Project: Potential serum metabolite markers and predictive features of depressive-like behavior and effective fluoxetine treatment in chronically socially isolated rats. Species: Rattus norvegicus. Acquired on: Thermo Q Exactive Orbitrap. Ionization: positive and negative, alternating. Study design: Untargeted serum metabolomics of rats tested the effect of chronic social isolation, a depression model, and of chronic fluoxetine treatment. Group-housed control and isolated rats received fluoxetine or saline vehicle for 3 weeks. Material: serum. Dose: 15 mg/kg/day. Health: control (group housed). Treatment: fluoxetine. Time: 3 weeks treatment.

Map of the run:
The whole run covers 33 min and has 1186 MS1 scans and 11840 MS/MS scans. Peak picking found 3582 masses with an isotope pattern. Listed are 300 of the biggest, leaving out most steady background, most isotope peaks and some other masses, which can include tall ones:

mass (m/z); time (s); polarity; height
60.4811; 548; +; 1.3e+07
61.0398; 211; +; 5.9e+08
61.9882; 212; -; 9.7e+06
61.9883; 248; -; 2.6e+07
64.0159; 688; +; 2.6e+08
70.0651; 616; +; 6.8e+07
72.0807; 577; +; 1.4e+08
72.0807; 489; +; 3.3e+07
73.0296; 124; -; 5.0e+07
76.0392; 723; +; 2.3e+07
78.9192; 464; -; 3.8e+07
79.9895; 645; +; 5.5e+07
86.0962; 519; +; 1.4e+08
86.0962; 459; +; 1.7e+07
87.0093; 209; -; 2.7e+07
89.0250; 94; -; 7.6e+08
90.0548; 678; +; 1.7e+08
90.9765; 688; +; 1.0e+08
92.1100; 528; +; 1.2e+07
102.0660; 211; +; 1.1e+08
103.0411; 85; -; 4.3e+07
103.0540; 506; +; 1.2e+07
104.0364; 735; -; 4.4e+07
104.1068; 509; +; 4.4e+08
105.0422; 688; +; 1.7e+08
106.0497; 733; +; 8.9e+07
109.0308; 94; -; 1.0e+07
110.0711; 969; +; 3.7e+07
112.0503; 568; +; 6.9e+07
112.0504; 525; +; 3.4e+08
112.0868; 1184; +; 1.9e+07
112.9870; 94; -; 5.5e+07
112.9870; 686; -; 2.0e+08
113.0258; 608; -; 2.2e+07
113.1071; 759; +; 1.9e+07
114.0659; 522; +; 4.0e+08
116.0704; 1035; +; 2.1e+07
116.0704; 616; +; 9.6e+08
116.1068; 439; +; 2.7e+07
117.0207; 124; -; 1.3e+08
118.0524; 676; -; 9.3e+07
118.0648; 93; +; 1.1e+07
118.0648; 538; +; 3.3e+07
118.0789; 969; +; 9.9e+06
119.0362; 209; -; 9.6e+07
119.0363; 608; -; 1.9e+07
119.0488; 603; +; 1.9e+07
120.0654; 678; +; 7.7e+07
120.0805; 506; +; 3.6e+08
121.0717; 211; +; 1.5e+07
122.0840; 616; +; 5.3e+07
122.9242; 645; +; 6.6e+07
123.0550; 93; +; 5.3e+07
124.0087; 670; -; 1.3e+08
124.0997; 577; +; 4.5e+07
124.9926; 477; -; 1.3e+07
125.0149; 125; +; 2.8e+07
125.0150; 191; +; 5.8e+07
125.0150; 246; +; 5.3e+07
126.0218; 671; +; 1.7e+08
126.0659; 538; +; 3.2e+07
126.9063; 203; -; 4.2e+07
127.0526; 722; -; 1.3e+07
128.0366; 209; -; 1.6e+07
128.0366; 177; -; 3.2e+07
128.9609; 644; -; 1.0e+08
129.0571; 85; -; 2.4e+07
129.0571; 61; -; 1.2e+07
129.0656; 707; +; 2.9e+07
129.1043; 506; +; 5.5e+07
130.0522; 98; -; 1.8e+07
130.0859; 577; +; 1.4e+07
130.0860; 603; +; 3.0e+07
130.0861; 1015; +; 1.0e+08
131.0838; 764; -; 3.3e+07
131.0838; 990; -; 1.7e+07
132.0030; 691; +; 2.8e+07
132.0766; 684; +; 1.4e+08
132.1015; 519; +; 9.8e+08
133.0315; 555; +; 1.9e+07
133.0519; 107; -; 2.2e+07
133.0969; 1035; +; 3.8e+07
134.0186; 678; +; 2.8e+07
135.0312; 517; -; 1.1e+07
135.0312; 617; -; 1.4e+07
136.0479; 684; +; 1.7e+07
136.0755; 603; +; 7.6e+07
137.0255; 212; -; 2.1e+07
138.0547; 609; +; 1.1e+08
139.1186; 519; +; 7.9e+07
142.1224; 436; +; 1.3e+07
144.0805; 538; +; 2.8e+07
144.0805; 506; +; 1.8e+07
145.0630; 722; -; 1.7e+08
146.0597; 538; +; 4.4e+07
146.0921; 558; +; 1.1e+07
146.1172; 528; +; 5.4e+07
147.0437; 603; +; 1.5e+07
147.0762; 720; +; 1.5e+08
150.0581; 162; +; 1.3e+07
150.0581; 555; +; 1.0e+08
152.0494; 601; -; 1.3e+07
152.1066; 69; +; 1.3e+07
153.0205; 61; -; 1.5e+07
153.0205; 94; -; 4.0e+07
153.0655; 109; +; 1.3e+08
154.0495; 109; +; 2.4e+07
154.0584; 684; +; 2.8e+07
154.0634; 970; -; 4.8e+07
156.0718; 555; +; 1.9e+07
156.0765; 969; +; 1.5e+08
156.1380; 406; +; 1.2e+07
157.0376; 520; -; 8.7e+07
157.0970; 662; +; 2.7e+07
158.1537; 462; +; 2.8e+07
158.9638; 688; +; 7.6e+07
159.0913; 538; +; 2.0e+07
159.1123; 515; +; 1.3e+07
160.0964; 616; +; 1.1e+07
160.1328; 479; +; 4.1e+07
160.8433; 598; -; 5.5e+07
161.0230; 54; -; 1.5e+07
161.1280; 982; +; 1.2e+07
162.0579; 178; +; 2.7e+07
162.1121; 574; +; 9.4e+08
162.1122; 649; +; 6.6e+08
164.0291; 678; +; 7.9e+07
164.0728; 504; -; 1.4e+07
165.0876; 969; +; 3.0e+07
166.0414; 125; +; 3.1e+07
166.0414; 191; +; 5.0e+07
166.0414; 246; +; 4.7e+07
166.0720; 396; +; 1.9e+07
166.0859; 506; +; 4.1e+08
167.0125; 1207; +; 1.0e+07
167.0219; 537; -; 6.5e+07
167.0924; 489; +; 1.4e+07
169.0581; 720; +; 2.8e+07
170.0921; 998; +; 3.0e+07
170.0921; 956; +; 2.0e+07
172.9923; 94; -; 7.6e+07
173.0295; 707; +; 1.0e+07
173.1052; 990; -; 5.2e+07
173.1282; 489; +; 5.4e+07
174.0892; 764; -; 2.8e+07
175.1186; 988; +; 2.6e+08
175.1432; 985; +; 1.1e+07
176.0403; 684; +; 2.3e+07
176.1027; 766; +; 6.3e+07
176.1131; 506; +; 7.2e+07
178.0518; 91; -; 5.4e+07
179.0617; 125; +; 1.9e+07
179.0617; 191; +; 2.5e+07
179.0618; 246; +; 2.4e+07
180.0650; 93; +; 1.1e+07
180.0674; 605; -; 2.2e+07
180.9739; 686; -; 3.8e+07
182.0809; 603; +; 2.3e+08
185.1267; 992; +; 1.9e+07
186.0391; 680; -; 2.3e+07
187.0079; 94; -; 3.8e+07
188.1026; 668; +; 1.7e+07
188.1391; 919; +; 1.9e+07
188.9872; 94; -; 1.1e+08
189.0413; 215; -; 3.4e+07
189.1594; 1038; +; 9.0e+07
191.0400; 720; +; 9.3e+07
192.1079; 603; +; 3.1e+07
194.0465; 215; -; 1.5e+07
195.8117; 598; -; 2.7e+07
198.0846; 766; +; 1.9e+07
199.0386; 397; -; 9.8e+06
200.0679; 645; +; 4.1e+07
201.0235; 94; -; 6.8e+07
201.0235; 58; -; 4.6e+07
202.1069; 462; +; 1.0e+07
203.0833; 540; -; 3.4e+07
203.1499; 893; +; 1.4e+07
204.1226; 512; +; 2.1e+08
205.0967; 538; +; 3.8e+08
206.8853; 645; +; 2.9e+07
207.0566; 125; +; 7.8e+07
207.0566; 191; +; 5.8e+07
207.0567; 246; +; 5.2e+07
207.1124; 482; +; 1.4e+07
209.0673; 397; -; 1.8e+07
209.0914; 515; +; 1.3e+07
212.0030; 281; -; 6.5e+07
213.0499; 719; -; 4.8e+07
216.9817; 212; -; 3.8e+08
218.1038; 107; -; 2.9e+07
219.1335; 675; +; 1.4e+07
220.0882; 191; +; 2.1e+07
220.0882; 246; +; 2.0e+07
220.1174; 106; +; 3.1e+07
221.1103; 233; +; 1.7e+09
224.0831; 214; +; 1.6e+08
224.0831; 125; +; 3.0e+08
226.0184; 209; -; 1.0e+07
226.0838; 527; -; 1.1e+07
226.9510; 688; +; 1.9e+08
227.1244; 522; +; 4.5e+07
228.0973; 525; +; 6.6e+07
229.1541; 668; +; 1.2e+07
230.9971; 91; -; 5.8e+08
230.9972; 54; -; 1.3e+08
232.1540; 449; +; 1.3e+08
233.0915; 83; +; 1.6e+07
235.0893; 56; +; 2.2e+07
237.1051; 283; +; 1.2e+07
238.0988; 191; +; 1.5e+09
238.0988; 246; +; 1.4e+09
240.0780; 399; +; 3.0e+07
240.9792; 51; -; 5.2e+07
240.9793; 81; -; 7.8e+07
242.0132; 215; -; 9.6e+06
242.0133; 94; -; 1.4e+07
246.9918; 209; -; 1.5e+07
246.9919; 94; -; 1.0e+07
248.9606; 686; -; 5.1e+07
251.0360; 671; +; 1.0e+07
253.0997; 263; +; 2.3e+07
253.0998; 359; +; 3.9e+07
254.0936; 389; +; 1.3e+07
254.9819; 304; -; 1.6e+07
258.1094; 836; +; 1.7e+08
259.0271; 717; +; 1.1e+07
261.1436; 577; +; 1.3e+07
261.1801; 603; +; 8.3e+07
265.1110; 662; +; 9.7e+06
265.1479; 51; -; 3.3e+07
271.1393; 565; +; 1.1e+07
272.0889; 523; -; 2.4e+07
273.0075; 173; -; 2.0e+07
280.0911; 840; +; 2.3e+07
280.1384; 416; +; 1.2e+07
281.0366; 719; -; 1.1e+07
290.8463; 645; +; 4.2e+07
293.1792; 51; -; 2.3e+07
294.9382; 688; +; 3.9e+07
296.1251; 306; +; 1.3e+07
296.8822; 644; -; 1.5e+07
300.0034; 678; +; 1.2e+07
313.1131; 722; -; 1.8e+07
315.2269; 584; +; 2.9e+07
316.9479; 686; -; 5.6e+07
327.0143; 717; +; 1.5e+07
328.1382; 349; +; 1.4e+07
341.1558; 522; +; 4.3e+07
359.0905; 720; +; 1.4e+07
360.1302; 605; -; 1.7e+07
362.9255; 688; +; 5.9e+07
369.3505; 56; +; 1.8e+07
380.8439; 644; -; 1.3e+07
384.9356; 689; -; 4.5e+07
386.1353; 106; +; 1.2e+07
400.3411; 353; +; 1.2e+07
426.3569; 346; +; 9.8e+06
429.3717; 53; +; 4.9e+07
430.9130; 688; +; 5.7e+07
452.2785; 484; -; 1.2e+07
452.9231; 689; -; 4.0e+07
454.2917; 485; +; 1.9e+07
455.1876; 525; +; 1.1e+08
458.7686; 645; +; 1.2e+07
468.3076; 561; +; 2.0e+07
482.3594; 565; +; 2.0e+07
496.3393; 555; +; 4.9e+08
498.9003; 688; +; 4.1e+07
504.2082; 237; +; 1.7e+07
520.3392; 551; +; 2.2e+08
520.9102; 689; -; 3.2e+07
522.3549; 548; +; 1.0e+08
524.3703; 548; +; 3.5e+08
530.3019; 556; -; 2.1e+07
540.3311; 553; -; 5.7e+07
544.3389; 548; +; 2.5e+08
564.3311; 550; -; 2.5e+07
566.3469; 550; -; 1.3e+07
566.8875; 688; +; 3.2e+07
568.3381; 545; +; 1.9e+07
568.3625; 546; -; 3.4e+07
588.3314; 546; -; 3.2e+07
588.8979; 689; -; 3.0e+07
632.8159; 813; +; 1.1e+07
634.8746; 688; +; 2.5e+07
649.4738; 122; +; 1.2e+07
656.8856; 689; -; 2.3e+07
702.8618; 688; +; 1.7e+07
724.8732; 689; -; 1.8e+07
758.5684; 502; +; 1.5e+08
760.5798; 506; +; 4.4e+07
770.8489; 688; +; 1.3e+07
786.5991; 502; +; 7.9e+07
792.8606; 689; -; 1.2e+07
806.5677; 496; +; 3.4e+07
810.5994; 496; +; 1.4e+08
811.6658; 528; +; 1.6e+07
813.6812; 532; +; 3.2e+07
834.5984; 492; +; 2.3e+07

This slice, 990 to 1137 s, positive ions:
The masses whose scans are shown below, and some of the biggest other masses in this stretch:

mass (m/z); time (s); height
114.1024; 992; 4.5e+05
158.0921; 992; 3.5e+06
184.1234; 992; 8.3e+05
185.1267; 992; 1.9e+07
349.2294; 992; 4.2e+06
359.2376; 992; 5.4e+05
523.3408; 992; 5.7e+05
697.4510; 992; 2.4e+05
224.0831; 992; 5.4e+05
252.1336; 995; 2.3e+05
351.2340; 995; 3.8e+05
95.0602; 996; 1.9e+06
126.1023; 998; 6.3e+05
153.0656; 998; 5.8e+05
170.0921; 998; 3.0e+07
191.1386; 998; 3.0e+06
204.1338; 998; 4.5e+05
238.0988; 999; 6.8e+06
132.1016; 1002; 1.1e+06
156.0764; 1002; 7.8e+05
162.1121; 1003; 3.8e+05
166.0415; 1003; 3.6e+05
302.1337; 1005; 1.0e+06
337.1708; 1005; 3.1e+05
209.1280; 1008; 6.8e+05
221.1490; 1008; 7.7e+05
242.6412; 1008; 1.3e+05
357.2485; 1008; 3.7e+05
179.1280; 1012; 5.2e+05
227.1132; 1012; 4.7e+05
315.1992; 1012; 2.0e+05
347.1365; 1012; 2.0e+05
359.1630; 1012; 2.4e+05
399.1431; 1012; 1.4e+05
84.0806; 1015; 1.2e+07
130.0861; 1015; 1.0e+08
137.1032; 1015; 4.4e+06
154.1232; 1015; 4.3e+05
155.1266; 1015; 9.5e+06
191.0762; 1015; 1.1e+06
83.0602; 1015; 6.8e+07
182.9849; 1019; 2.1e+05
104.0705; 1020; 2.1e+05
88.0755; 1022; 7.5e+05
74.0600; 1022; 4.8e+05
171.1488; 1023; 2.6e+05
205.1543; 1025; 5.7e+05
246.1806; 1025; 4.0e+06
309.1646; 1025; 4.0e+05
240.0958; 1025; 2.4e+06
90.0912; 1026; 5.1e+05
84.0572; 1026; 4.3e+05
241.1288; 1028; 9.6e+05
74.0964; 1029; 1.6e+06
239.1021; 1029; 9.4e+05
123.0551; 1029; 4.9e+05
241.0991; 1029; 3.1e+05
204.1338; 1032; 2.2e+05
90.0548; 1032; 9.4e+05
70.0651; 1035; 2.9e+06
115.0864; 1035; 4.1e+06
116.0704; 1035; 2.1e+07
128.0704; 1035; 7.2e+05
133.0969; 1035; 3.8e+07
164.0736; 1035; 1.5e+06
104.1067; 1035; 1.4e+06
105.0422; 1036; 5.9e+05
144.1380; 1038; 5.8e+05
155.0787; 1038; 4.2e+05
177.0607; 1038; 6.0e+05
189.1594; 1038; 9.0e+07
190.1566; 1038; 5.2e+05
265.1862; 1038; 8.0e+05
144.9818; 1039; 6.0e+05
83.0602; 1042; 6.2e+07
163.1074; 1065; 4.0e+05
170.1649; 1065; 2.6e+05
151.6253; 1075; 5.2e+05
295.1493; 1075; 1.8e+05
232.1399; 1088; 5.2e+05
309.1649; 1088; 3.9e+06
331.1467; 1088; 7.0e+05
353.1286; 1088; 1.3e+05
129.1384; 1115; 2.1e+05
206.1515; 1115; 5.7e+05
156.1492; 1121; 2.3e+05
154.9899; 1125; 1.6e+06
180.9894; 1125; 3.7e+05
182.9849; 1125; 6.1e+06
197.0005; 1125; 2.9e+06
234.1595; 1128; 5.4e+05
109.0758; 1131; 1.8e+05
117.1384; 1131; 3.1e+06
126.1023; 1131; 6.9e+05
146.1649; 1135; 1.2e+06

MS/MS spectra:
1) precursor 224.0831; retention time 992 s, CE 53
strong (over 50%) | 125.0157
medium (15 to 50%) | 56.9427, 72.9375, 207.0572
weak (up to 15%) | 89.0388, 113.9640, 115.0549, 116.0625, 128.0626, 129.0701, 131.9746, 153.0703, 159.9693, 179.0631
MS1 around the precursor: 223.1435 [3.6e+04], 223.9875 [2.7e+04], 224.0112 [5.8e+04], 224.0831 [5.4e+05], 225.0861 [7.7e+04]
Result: Ion formula C12H15ClNO+; adduct and structure open. Likely class: Benzene and substituted derivatives.
Peaks:
  m/z 207.0572 C12H12ClO+
  m/z 179.0631 C11H12Cl+
  m/z 129.0701 C10H9+
  m/z 125.0157 C7H6Cl+
  m/z 115.0549 C9H7+
  m/z 89.0388 C7H5+

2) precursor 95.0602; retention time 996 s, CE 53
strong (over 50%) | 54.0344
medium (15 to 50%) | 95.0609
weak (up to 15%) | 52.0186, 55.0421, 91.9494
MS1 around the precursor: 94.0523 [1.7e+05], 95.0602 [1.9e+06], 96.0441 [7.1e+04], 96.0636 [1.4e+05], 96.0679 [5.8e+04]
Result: Ion formula C5H7N2+; adduct and structure open.
Peaks:
  m/z 95.0609 precursor
  m/z 54.0344 C3H4N+

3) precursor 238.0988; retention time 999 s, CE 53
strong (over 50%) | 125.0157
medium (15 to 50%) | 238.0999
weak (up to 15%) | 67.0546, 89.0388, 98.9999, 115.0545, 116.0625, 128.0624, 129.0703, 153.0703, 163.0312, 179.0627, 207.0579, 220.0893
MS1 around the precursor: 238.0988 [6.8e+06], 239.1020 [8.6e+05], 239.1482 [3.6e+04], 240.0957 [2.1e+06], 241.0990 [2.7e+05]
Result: Ketamine, C13H16ClNO, [M+H]+, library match (level 2). SMILES CNC1(c2ccccc2Cl)CCCCC1=O. Compound class: Benzenoids > Benzene and substituted derivatives.
Peaks:
  m/z 238.0999 precursor
  m/z 163.0312 C10H8Cl+
  m/z 129.0703 C10H9+
  m/z 128.0624 C10H8+•
  m/z 125.0157 C7H6Cl+ chlorobenzyl
  m/z 115.0545 C9H7+
  m/z 98.9999 C5H4Cl+
  m/z 89.0388 C7H5+
  m/z 67.0546 C5H7+

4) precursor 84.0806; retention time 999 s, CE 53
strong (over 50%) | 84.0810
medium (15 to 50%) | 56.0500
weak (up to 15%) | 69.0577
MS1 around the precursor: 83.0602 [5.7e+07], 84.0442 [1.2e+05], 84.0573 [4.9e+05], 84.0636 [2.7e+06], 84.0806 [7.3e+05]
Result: Ion formula C5H10N+; adduct and structure open. May be an in-source fragment.
Peaks:
  m/z 84.0810 precursor
  m/z 56.0500 C3H6N+

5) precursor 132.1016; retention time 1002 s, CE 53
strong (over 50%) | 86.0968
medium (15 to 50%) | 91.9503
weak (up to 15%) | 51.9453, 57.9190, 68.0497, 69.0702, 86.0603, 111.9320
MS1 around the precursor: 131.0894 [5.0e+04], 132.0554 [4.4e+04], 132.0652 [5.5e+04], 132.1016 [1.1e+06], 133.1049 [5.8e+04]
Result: Likely formula C6H13NO2 ([M+H]+, ion C6H14NO2+). Likely class: Carboxylic acids and derivatives.
Peaks:
  m/z 86.0968 C5H12N+
  m/z 86.0603 C4H8NO+
  m/z 69.0702 C5H9+
  m/z 68.0497 C4H6N+
Structure candidates for C6H13NO2 [M+H]+, most likely first:
  Norleucine, CCCCC(N)C(=O)O 0.15
  Leucine, CC(C)CC(N)C(=O)O 0.05
  Isoleucine, CCC(C)C(N)C(=O)O 0.04
  something else 0.76

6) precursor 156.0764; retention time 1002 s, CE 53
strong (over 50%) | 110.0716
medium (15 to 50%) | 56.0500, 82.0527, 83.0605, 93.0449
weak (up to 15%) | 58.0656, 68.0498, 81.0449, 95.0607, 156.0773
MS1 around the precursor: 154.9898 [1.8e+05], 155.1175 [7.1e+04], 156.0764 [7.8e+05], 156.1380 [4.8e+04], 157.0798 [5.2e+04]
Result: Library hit: histidine; C6H9N3O2; [M+H]+; NC(Cc1cnc[nH]1)C(=O)O. (Organic acids and derivatives / Carboxylic acids and derivatives).
Peaks:
  m/z 156.0773 precursor
  m/z 110.0716 C5H8N3+ histidine immonium
  m/z 95.0607 C5H7N2+
  m/z 93.0449 C5H5N2+
  m/z 83.0605 C4H7N2+ (*Cc1cnc[nH]1)
  m/z 81.0449 C4H5N2+ (*Cc1cnc[nH]1)
  m/z 68.0498 C4H6N+
  m/z 56.0500 C3H6N+

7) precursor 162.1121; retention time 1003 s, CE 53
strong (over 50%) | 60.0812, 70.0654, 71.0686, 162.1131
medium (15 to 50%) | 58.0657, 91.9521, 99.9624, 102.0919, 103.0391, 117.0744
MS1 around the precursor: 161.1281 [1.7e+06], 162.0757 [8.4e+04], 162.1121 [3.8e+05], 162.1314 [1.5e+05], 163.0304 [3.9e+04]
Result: Ion formula C7H16NO3+; adduct and structure open.
Peaks:
  m/z 162.1131 precursor
  m/z 103.0391 C4H7O3+
  m/z 102.0919 C5H12NO+
  m/z 70.0654 C4H8N+
  m/z 60.0812 C3H10N+
  m/z 58.0657 C3H8N+

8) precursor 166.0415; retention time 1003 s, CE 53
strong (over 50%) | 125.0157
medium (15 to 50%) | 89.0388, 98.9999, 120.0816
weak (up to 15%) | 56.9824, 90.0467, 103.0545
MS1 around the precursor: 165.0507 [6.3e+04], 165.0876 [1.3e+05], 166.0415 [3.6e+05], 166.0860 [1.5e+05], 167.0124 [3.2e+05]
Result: Ion formula C9H9ClN+; adduct and structure open. Likely class: Benzene and substituted derivatives.
Peaks:
  m/z 125.0157 C7H6Cl+
  m/z 103.0545 C8H7+
  m/z 98.9999 C5H4Cl+
  m/z 90.0467 C7H6+•
  m/z 89.0388 C7H5+

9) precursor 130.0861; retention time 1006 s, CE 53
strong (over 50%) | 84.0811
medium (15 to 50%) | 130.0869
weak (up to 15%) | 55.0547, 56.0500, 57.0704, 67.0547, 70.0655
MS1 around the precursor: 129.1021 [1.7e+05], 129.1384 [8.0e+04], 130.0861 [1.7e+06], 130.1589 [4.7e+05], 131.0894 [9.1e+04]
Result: Ion formula C6H12NO2+; adduct and structure open. Likely class: Carboxylic acids and derivatives.
Peaks:
  m/z 130.0869 precursor
  m/z 84.0811 C5H10N+
  m/z 57.0704 C4H9+
  m/z 56.0500 C3H6N+

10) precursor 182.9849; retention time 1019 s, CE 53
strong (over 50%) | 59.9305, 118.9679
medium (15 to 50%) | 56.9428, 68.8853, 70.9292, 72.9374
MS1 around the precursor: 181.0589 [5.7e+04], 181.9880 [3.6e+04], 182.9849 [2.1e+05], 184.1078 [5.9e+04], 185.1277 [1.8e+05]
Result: Likely inorganic or metal-containing ion.

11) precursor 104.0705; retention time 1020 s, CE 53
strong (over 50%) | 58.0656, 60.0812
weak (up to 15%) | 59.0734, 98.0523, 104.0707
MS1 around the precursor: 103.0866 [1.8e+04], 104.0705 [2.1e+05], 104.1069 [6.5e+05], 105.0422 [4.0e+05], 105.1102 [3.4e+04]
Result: Likely formula C4H9NO2 ([M+H]+, ion C4H10NO2+). The spectrum may be mixed.
Peaks:
  m/z 104.0707 precursor
  m/z 60.0812 C3H10N+
  m/z 58.0656 C3H8N+

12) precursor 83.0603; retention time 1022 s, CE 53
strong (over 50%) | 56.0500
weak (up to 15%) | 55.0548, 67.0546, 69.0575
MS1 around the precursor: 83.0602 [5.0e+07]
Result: Ion formula C4H7N2+; adduct and structure open. A better scan would help confirm this.
Peaks:
  m/z 56.0500 C3H6N+

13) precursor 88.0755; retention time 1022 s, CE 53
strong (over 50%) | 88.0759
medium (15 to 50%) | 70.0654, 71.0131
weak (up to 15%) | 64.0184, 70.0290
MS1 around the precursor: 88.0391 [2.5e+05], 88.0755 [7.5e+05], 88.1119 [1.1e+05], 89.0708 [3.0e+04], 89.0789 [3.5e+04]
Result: Ion formula C4H10NO+; adduct and structure open. May be an in-source fragment.

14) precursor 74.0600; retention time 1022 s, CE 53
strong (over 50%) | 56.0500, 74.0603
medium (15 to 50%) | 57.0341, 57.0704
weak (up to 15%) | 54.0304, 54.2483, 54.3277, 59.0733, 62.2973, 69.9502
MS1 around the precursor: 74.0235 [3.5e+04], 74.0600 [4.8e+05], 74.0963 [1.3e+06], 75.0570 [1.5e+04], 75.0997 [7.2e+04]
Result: [M+H]+ of C3H7NO; best candidate, uncertain: Aminoacetone, CC(=O)CN. The spectrum may be mixed.
Peaks:
  m/z 74.0603 precursor
  m/z 57.0341 C3H5O+
  m/z 56.0500 C3H6N+
Structure candidates for C3H7NO [M+H]+, most likely first:
  Aminoacetone, CC(=O)CN 0.50
  something else 0.50

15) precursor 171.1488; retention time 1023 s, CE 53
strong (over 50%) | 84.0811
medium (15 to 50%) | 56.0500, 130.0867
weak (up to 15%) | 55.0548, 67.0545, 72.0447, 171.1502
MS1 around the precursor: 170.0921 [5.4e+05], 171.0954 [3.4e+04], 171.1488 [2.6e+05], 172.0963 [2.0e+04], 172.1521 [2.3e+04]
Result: Likely formula C9H18N2O ([M+H]+, ion C9H19N2O+).
Peaks:
  m/z 171.1502 precursor
  m/z 84.0811 C5H10N+
  m/z 72.0447 C3H6NO+
  m/z 56.0500 C3H6N+
  m/z 55.0548 C4H7+
Structure candidates for C9H18N2O [M+H]+, most likely first:
  3-Cyclohexyl-1,1-dimethylurea, CN(C)C(=O)NC1CCCCC1 0.22
  something else 0.78

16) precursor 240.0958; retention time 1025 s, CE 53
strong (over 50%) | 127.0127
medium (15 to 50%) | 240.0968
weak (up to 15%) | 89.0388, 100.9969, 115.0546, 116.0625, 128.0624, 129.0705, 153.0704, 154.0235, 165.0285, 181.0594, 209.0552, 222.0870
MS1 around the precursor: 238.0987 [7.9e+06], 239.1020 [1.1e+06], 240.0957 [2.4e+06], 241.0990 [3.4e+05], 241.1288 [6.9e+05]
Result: Ion formula C13H17ClNO+; adduct and structure open. The selected precursor is its M+2 isotope peak.

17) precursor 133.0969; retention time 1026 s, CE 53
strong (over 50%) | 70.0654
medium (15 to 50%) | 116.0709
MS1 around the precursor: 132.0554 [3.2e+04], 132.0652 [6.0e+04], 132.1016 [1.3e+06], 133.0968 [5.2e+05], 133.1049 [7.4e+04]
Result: [M+H]+ of C5H12N2O2; best candidate, uncertain: Ornithine, NCCCC(N)C(=O)O. Likely class: Carboxylic acids and derivatives.
Peaks:
  m/z 116.0709 C5H10NO2+
  m/z 70.0654 C4H8N+
Structure candidates for C5H12N2O2 [M+H]+, most likely first:
  Ornithine, NCCCC(N)C(=O)O 0.67
  something else 0.33

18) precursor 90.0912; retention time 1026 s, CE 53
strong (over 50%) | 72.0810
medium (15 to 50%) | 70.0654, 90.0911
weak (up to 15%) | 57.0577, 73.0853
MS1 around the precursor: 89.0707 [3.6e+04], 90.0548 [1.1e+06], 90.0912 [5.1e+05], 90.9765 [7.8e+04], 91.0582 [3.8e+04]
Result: [M+H]+ of C4H11NO; best candidate, uncertain: Dimethylethanolamine, CN(C)CCO. Likely class: Organonitrogen compounds. The spectrum may be mixed.
Peaks:
  m/z 90.0911 precursor
  m/z 72.0810 C4H10N+
Structure candidates for C4H11NO [M+H]+, most likely first:
  Dimethylethanolamine, CN(C)CCO 0.67
  3-aminobutan-2-ol, CC(N)C(C)O 0.04
  something else 0.29

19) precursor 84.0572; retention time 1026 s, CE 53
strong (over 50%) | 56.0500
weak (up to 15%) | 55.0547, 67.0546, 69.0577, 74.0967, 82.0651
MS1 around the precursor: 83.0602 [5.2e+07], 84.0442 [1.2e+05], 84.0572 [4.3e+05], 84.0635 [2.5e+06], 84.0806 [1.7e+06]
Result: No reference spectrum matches. No confident formula. The spectrum may be mixed.

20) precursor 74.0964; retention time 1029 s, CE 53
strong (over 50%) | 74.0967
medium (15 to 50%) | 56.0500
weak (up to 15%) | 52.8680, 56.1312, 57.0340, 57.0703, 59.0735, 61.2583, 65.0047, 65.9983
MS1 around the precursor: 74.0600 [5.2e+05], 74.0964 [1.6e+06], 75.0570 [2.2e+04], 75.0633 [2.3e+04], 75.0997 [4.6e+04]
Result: Tentative composition C4H12N+.

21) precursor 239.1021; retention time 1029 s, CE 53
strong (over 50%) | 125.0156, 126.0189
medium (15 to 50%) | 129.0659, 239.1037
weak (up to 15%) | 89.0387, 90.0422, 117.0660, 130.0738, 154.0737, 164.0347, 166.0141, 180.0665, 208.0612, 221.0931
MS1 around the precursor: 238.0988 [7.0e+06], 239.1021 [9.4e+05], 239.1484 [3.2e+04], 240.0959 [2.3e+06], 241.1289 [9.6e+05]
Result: Ion formula C13H17ClNO+; adduct and structure open. The selected precursor is its M+1 isotope peak.

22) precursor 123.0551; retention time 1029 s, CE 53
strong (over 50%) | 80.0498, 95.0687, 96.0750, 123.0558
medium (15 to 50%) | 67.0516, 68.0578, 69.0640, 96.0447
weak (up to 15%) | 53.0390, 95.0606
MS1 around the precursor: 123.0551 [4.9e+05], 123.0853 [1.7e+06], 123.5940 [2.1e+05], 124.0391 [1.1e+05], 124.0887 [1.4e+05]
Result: Ion formula C6H7N2O+; adduct and structure open. The spectrum may be mixed.

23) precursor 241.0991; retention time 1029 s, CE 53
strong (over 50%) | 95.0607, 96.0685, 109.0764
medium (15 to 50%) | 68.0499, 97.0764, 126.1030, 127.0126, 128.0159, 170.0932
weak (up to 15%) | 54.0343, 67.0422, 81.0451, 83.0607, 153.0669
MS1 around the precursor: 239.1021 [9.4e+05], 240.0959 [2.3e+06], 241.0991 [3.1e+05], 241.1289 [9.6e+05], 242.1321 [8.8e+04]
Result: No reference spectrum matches. No confident formula. The spectrum may be mixed.

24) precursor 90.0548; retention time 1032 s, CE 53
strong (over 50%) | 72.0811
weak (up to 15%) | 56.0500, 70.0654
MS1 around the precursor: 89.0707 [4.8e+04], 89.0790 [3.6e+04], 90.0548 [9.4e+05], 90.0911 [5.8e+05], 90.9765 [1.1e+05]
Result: Ion formula C3H8NO2+; adduct and structure open. Much of the strong signal is not assigned to this ion.

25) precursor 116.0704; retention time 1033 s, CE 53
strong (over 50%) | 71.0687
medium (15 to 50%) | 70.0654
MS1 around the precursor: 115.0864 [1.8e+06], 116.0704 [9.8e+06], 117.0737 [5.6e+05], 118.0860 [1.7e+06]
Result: Elutes with scan 17, and the two masses fit one molecule, C5H12N2O2, as [M+H]+ there and [M+H-NH3]+ here. The ion is then C5H10NO2+.

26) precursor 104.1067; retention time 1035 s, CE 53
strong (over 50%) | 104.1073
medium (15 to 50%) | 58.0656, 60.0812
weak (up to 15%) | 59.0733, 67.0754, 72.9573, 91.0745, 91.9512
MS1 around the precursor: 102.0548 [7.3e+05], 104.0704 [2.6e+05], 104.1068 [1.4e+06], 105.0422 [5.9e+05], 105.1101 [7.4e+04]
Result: [M]+ of C5H14NO; best candidate, uncertain: Choline, C[N+](C)(C)CCO. Likely class: Organonitrogen compounds.
Peaks:
  m/z 104.1073 precursor
  m/z 60.0812 C3H10N+
  m/z 58.0656 C3H8N+
Structure candidates for C5H14NO [M]+, most likely first:
  Choline, C[N+](C)(C)CCO 0.58
  something else 0.42

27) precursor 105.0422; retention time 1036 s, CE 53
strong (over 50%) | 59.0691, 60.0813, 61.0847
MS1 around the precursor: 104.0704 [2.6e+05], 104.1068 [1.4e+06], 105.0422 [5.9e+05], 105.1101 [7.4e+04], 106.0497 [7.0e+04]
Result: Tentative composition C4H6N2Na+. Another ion of the same compound would help confirm this.

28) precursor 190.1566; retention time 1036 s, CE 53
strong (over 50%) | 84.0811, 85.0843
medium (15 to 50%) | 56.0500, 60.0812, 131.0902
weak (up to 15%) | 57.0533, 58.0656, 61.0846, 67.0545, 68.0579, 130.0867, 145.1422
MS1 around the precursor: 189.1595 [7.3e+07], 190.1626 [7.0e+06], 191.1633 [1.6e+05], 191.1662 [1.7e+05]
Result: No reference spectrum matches. No confident formula. The spectrum may be mixed.

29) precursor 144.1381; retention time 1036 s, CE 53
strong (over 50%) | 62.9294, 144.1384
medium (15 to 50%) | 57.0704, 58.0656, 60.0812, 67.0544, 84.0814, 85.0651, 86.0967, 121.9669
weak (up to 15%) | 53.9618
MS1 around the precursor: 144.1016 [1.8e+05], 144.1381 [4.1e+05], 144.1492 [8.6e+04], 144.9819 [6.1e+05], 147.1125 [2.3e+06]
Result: Ion formula C8H18NO+; adduct and structure open.
Peaks:
  m/z 144.1384 precursor
  m/z 86.0967 C5H12N+
  m/z 85.0651 C5H9O+
  m/z 84.0814 C5H10N+
  m/z 67.0544 C5H7+
  m/z 60.0812 C3H10N+
  m/z 58.0656 C3H8N+
  m/z 57.0704 C4H9+
Structure candidates for C8H18NO [M]+, most likely first:
  N,N,N-trimethyl-N-(4-oxopentyl)ammonium, CC(=O)CCC[N+](C)(C)C 0.08
  C=C(C)C(O)C[N+](C)(C)C (in silico) 0.06
  (2-cyclopropyl-2-hydroxyethyl)-trimethylazanium, C[N+](C)(C)CC(O)C1CC1 0.05
  CC=CC(O)C[N+](C)(C)C (in silico) 0.05
  trimethyl(5-oxopentyl)azanium, C[N+](C)(C)CCCCC=O 0.03
  something else 0.73

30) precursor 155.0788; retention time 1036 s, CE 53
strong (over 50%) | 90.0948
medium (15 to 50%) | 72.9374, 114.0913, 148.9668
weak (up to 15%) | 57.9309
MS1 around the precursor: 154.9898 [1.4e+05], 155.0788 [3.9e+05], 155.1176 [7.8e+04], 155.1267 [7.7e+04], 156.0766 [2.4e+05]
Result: Appears at about the same time as scan 17, and the two masses fit one molecule, C5H12N2O2, as [M+H]+ there and [M+Na]+ here. So this ion is probably C5H12N2NaO2+.

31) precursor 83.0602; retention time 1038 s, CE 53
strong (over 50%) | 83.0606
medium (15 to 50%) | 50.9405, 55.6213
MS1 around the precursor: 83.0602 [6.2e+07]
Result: Ion formula C4H7N2+; adduct and structure open. A better scan would help confirm this.

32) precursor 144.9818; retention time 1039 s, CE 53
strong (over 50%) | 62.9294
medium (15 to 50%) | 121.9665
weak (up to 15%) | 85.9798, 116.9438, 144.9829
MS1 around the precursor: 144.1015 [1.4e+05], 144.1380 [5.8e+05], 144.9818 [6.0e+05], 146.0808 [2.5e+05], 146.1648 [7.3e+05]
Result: Likely inorganic or metal-containing ion.

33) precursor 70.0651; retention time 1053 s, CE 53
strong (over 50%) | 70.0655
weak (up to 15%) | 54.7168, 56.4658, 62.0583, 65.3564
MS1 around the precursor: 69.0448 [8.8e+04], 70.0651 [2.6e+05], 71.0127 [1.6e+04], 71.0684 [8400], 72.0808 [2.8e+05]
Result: This mass peaks at the same time as that of scan 17, whose fragments include this mass, so it may be a piece formed before the scan. From this scan alone: Tentative composition C4H8N+. May be an in-source fragment.

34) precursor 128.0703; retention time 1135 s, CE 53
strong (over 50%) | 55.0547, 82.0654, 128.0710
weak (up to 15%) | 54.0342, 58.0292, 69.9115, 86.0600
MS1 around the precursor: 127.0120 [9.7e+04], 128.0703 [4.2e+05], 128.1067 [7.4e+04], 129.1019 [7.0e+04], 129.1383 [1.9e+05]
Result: Ion formula C6H10NO2+; adduct and structure open.
Peaks:
  m/z 128.0710 precursor
  m/z 86.0600 C4H8NO+
  m/z 82.0654 C5H8N+
  m/z 58.0292 C2H4NO+
  m/z 55.0547 C4H7+
  m/z 54.0342 C3H4N+

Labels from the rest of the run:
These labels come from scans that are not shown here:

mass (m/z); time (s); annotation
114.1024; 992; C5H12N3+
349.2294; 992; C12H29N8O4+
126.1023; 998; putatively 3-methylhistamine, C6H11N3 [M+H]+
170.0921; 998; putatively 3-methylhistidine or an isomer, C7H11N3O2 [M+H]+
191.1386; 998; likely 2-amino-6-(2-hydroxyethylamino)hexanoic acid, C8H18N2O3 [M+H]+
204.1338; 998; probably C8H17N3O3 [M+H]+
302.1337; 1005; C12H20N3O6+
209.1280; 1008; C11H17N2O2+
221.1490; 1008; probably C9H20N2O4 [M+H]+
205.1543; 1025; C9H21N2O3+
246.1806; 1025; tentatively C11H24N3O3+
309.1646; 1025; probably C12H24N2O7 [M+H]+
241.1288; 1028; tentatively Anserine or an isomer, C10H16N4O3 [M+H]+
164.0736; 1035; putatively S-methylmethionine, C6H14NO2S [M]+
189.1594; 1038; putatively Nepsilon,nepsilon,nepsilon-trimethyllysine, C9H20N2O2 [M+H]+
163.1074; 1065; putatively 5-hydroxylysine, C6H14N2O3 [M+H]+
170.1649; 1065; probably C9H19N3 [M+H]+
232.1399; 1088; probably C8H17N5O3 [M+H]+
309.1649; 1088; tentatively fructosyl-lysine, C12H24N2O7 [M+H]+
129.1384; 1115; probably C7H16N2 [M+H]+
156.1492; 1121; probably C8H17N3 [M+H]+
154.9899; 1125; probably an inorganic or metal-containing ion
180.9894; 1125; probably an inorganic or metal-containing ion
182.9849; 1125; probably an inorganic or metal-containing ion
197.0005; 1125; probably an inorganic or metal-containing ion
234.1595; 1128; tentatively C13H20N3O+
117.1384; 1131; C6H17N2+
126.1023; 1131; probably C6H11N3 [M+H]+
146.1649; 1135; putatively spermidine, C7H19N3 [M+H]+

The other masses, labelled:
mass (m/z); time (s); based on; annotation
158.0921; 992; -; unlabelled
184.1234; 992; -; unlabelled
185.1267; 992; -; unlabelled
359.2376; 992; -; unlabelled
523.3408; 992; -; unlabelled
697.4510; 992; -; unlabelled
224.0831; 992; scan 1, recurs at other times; C12H15ClNO+ (perhaps background, or a peak's tail)
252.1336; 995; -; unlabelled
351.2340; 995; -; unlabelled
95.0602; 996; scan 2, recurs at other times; C5H7N2+ (perhaps background, or a peak's tail)
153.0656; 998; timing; probably [M+H-NH3]+ of the molecule that gives 170.0921 (putatively 3-methylhistidine or an isomer)
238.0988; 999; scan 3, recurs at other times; putatively Ketamine, C13H16ClNO [M+H]+ (perhaps background, or a peak's tail)
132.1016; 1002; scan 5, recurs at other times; probably C6H13NO2 [M+H]+ (perhaps background, or a peak's tail)
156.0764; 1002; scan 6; putatively histidine, C6H9N3O2 [M+H]+
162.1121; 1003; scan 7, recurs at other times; C7H16NO3+ (perhaps background, or a peak's tail)
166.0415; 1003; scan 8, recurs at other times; C9H9ClN+ (perhaps background, or a peak's tail)
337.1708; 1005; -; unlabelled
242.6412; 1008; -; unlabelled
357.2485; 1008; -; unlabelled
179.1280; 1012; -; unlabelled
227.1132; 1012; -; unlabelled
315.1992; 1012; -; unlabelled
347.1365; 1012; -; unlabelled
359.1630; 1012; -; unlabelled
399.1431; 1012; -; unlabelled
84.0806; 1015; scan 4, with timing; C5H10N+, probably an in-source fragment of the molecule that gives 130.0861 (C6H12NO2+)
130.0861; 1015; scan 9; C6H12NO2+
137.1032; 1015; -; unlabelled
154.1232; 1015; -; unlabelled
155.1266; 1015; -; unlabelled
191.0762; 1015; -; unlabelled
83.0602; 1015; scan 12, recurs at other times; probably C4H7N2+ (perhaps background, or a peak's tail)
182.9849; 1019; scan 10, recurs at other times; probably an inorganic or metal-containing ion (perhaps background, or a peak's tail)
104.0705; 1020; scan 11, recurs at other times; probably C4H9NO2 [M+H]+ (the spectrum may be mixed) (perhaps background, or a peak's tail)
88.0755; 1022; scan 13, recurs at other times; probably C4H10NO+ (perhaps background, or a peak's tail)
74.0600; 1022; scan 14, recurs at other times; tentatively Aminoacetone, C3H7NO [M+H]+ (the spectrum may be mixed) (perhaps background, or a peak's tail)
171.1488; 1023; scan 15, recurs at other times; probably C9H18N2O [M+H]+ (perhaps background, or a peak's tail)
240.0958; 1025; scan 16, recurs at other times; perhaps an isotope peak of C13H17ClNO+ (perhaps background, or a peak's tail)
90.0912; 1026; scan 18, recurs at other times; tentatively Dimethylethanolamine, C4H11NO [M+H]+ (the spectrum may be mixed) (perhaps background, or a peak's tail)
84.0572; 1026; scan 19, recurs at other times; unlabelled (perhaps background, or a peak's tail)
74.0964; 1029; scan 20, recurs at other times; tentatively C4H12N+ (perhaps background, or a peak's tail)
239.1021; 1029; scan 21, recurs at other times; perhaps an isotope peak of C13H17ClNO+ (perhaps background, or a peak's tail)
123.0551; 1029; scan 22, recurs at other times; probably C6H7N2O+ (the spectrum may be mixed) (perhaps background, or a peak's tail)
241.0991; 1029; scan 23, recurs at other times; unlabelled (perhaps background, or a peak's tail)
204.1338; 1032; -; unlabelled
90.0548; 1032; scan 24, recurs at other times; probably C3H8NO2+ (the spectrum may be mixed) (perhaps background, or a peak's tail)
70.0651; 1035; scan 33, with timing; C4H8N+, probably an in-source fragment of the molecule that gives 133.0969 (tentatively Ornithine)
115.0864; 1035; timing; probably [M+H-H2O]+ of the molecule that gives 133.0969 (tentatively Ornithine)
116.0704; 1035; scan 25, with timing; probably [M+H-NH3]+ of the molecule that gives 133.0969 (tentatively Ornithine)
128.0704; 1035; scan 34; C6H10NO2+
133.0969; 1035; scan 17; tentatively Ornithine, C5H12N2O2 [M+H]+
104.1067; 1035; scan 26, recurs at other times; tentatively Choline, C5H14NO [M]+ (perhaps background, or a peak's tail)
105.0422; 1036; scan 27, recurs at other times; tentatively C4H6N2Na+ (perhaps background, or a peak's tail)
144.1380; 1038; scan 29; C8H18NO+
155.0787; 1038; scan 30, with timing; probably [M+Na]+ of the molecule that gives 133.0969 (tentatively Ornithine)
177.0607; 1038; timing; probably [M+2Na-H]+ of the molecule that gives 133.0969 (tentatively Ornithine)
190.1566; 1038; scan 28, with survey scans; probably an isotope peak of 189.1594
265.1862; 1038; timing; probably [2M+H]+ of the molecule that gives 133.0969 (tentatively Ornithine)
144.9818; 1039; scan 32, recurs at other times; probably an inorganic or metal-containing ion (perhaps background, or a peak's tail)
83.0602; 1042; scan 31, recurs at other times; probably C4H7N2+ (perhaps background, or a peak's tail)
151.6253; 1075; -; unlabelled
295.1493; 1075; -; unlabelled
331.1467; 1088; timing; probably [M+Na]+ of the molecule that gives 309.1649 (tentatively fructosyl-lysine)
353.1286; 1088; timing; probably [M+2Na-H]+ of the molecule that gives 309.1649 (tentatively fructosyl-lysine)
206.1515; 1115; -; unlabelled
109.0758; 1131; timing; probably [M+H-NH3]+ of the molecule that gives 126.1023 (C6H11N3)

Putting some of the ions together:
- At 998 s, 2 masses probably come from one molecule, putatively 3-methylhistidine or an isomer (C7H11N3O2): 170.0921 [M+H]+ and 153.0656 [M+H-NH3]+.
- At 1035 s, 7 masses probably come from one molecule, tentatively Ornithine (C5H12N2O2): 133.0969 [M+H]+, 155.0787 [M+Na]+, 115.0864 [M+H-H2O]+, 177.0607 [M+2Na-H]+, 265.1862 [2M+H]+, 116.0704 [M+H-NH3]+ and 70.0651 fragment.
- At 1088 s, 3 masses probably come from one molecule, tentatively fructosyl-lysine (C12H24N2O7): 309.1649 [M+H]+, 331.1467 [M+Na]+ and 353.1286 [M+2Na-H]+.
- At 1131 s, 2 masses probably come from one molecule, C6H11N3: 126.1023 [M+H]+ and 109.0758 [M+H-NH3]+.